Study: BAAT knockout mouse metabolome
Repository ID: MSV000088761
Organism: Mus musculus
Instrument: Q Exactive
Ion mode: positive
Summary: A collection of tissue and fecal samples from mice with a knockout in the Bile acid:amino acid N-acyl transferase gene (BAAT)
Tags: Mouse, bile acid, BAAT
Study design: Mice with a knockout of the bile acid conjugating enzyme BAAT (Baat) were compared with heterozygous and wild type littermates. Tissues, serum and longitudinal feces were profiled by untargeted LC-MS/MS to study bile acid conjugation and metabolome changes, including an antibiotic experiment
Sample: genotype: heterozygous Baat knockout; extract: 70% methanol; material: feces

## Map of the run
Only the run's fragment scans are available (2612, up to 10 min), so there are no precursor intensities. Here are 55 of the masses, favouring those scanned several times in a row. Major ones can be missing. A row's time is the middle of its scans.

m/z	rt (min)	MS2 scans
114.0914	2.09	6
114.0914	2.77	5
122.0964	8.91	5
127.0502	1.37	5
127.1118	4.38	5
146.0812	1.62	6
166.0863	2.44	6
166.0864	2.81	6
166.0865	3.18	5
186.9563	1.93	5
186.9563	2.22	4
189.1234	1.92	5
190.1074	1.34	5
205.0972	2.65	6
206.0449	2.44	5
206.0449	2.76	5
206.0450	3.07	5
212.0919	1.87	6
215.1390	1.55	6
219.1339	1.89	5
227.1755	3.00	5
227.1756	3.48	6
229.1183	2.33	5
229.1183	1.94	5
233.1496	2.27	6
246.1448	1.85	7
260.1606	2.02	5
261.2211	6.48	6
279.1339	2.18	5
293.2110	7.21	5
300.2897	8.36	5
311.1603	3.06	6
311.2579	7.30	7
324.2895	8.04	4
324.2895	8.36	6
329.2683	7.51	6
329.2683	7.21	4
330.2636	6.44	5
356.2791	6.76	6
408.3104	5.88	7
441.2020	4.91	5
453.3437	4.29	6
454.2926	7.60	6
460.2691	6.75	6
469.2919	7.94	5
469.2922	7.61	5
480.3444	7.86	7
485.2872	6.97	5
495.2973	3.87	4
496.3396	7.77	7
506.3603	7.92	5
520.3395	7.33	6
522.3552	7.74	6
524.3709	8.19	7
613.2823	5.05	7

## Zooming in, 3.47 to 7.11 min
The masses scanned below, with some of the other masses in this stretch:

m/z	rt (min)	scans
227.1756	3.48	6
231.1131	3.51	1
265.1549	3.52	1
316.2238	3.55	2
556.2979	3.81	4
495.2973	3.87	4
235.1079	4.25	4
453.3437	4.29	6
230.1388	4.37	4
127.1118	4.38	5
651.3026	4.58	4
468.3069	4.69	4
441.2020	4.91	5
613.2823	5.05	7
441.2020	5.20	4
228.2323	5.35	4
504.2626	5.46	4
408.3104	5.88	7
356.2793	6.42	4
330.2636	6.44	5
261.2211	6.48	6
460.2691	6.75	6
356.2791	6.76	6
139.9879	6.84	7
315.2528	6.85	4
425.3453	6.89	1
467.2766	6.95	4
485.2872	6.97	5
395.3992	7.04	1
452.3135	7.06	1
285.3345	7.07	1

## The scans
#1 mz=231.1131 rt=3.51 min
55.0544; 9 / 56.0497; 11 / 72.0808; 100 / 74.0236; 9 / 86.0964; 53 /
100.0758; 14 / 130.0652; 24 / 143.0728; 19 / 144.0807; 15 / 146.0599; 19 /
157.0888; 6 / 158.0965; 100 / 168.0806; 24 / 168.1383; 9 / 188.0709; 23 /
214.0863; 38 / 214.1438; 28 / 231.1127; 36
Likely Tetrahydroharman-3-carboxylic acid, CC1NC(C(=O)O)Cc2c1[nH]c1ccccc21 (C13H14N2O2, [M+H]+).
Peak formulas, by exact mass: 231.1127: C13H15N2O2+ (precursor); 214.0863: C13H12NO2+ (loss of NH3); 188.0709: C11H10NO2+ (loss of C2H5N); 168.0806: C12H10N+ (loss of CH5NO2); 158.0965: C11H12N+ (loss of C2H3NO2); 146.0599: C9H8NO+ (loss of C4H7NO); 144.0807: C10H10N+ (loss of C3H5NO2); 143.0728: C10H9N+•; 130.0652: C9H8N+ indolylmethyl (quinolinium); 100.0758: C5H10NO+; 74.0236: C2H4NO2+; 72.0808: C4H10N+; 56.0497: C3H6N+; 55.0544: C4H7+
Candidates for C13H14N2O2 [M+H]+, with the chance of each: 78% Tetrahydroharman-3-carboxylic acid, CC1NC(C(=O)O)Cc2c1[nH]c1ccccc21; 4% CC1c2c([nH]c3ccccc23)CNC1C(=O)O; 18% something else

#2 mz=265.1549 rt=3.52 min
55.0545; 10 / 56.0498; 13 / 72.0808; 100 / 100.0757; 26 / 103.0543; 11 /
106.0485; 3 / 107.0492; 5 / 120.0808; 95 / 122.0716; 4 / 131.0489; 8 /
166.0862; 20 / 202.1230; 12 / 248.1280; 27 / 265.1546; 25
Likely 2-(5-aminopentanoylamino)-3-phenylpropanoic acid, NCCCCC(=O)NC(Cc1ccccc1)C(=O)O (C14H20N2O3, [M+H]+).
Peak formulas, by exact mass: 265.1546: C14H21N2O3+ (precursor); 248.1280: C14H18NO3+ (loss of NH3); 202.1230: C13H16NO+ (loss of CH5NO2); 166.0862: C9H12NO2+ (loss of C5H9NO); 131.0489: C9H7O+; 120.0808: C8H10N+ phenylalanine immonium; 107.0492: C7H7O+; 103.0543: C8H7+; 100.0757: C5H10NO+; 72.0808: C4H10N+; 56.0498: C3H6N+; 55.0545: C4H7+
Candidates for C14H20N2O3 [M+H]+, with the chance of each: 72% 2-(5-aminopentanoylamino)-3-phenylpropanoic acid, NCCCCC(=O)NC(Cc1ccccc1)C(=O)O; 28% something else

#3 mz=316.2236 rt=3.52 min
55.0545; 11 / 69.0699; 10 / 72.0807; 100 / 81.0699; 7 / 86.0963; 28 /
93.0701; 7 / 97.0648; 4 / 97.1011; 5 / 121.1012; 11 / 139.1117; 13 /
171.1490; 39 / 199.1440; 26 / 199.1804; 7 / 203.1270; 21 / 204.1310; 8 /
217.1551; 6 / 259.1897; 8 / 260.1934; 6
Ion formula probably C15H30N3O4+.
Peak formulas, by exact mass: 259.1897: C14H27O4+ (loss of CH3N3); 217.1551: C10H21N2O3+ (loss of C5H9NO); 203.1270: C10H19O4+; 199.1804: C11H23N2O+; 199.1440: C10H19N2O2+; 171.1490: C9H19N2O+; 139.1117: C9H15O+; 121.1012: C9H13+; 97.1011: C7H13+; 97.0648: C6H9O+; 93.0701: C7H9+; 86.0963: C5H12N+; 81.0699: C6H9+; 72.0807: C4H10N+; 69.0699: C5H9+; 55.0545: C4H7+

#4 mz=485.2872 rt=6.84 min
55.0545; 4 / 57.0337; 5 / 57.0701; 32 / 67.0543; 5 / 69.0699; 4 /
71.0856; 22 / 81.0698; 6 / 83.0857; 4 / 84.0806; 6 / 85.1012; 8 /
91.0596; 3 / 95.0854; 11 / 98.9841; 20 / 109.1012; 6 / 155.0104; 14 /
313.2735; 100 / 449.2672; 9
A weak lead: LPG 16:0, C22H45O9P, [M+H]+.
Peak formulas, by exact mass: 449.2672: C22H42O7P+ (loss of 2 H2O); 313.2735: C19H37O3+; 155.0104: C3H8O5P+; 109.1012: C8H13+; 98.9841: H4O4P+; 95.0854: C7H11+; 85.1012: C6H13+; 81.0698: C6H9+; 71.0856: C5H11+; 67.0543: C5H7+; 57.0701: C4H9+; 57.0337: C3H5O+; 55.0545: C4H7+

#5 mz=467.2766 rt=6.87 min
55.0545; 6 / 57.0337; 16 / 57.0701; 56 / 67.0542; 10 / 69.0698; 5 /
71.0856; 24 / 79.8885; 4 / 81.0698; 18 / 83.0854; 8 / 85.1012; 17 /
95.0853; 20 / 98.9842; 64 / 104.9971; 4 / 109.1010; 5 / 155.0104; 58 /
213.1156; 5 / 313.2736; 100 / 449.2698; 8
Comes out with scan 4, and the two masses fit one molecule, C22H45O9P, as [M+H]+ there and [M+H-H2O]+ here. So this ion is probably C22H44O8P+.
Peak formulas, by exact mass: 313.2736: C19H37O3+; 155.0104: C3H8O5P+; 109.1010: C8H13+; 98.9842: H4O4P+; 95.0853: C7H11+; 85.1012: C6H13+; 83.0854: C6H11+; 81.0698: C6H9+; 71.0856: C5H11+; 69.0698: C5H9+; 67.0542: C5H7+; 57.0701: C4H9+; 57.0337: C3H5O+; 55.0545: C4H7+

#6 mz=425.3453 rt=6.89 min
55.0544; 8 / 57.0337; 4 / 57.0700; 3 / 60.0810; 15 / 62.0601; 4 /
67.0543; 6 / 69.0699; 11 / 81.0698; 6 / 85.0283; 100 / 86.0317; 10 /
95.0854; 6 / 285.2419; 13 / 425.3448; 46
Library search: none. Formula: undetermined. By mass alone: 95.0854 C7H11+, 85.0283 C4H5O2+, 81.0698 C6H9+, 69.0699 C5H9+, 67.0543 C5H7+, 60.0810 C3H10N+, 55.0544 C4H7+.

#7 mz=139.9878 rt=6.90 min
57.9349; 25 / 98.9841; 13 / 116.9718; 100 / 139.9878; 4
Reads as inorganic or metal-containing ion. A better scan would help confirm this.

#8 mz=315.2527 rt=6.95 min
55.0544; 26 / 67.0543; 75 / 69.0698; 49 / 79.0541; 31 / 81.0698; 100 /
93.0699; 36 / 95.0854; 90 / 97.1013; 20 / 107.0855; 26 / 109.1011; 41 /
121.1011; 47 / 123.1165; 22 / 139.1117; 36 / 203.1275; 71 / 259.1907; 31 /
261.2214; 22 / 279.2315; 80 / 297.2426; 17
A weak lead: FA 18:1;O2, C18H34O4, [M+H]+.
Peak formulas, by exact mass: 297.2426: C18H33O3+ (loss of H2O); 279.2315: C18H31O2+ (loss of 2 H2O); 261.2214: C18H29O+ (loss of 3 H2O); 259.1907: C14H27O4+ (loss of C4H8); 203.1275: C10H19O4+; 139.1117: C9H15O+; 123.1165: C9H15+; 121.1011: C9H13+; 109.1011: C8H13+; 107.0855: C8H11+; 97.1013: C7H13+; 95.0854: C7H11+; 93.0699: C7H9+; 81.0698: C6H9+; 79.0541: C6H7+; 69.0698: C5H9+; 67.0543: C5H7+; 55.0544: C4H7+

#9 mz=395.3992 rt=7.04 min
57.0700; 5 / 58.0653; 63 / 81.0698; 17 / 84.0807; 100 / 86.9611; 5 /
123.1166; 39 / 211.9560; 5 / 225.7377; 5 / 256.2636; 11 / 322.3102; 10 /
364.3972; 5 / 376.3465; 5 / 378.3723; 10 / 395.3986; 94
Likely N-(2,2,6,6-tetramethylpiperidin-4-yl)hexadecanamide, CCCCCCCCCCCCCCCC(=O)NC1CC(C)(C)NC(C)(C)C1 or a close isomer (C25H50N2O, [M+H]+).
Peak formulas, by exact mass: 395.3986: C25H51N2O+ (precursor); 378.3723: C25H48NO+ (loss of NH3); 322.3102: C21H40NO+ (loss of C4H11N); 256.2636: C16H34NO+; 123.1166: C9H15+; 84.0807: C5H10N+; 81.0698: C6H9+; 58.0653: C3H8N+; 57.0700: C4H9+

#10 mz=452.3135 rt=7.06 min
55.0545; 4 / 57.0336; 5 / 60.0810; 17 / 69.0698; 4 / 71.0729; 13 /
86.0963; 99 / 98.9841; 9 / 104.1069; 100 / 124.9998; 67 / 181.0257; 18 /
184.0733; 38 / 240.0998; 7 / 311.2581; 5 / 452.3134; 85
C22H47NO6P+; most likely C22H46NO6P as [M+H]+. No structure assigned.
Peak formulas, by exact mass: 452.3134: C22H47NO6P+ (precursor); 311.2581: C19H35O3+; 240.0998: C8H19NO5P+; 184.0733: C5H15NO4P+; 181.0257: C5H10O5P+; 124.9998: C2H6O4P+; 104.1069: C5H14NO+; 98.9841: H4O4P+; 86.0963: C5H12N+; 69.0698: C5H9+; 60.0810: C3H10N+; 57.0336: C3H5O+; 55.0545: C4H7+

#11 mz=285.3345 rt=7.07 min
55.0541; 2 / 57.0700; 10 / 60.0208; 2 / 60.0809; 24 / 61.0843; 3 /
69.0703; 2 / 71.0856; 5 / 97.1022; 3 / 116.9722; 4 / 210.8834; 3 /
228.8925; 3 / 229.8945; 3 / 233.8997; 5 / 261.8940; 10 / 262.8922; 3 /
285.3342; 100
The ion is C19H42N+. The selected precursor is its M+1 isotope peak.

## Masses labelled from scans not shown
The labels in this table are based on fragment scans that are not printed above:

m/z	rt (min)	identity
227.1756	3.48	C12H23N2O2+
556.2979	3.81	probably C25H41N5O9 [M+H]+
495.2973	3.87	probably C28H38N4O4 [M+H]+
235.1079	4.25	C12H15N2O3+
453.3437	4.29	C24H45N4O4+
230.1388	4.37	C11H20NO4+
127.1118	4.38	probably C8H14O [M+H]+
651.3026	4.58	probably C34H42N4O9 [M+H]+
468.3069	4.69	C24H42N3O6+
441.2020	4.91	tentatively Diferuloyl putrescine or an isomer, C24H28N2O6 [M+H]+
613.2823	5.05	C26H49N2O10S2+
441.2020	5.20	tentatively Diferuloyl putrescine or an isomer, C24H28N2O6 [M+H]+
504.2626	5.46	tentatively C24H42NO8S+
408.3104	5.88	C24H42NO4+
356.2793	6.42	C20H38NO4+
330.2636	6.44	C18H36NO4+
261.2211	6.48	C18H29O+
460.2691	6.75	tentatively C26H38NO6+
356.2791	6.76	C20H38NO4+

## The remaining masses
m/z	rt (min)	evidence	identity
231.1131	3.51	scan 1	likely Tetrahydroharman-3-carboxylic acid, C13H14N2O2 [M+H]+
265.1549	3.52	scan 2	likely 2-(5-aminopentanoylamino)-3-phenylpropanoic acid, C14H20N2O3 [M+H]+
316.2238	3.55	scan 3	tentatively C15H30N3O4+
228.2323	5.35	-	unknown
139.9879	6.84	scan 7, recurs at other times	probably an inorganic or metal-containing ion (perhaps background, or a peak's tail)
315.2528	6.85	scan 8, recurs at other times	tentatively FA 18:1;O2, C18H34O4 [M+H]+ (perhaps background, or a peak's tail)
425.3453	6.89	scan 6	unknown
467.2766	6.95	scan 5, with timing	probably [M+H-H2O]+ of the molecule that gives 485.2872 (tentatively LPG 16:0)
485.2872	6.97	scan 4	tentatively LPG 16:0, C22H45O9P [M+H]+
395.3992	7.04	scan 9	likely N-(2,2,6,6-tetramethylpiperidin-4-yl)hexadecanamide or an isomer, C25H50N2O [M+H]+, usually a lab contaminant
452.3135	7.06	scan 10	probably C22H46NO6P [M+H]+
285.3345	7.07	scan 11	perhaps an isotope peak of C19H42N+

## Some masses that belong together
- At 6.97 min, 2 masses probably come from one molecule, tentatively LPG 16:0 (C22H45O9P): 485.2872 [M+H]+ and 467.2766 [M+H-H2O]+.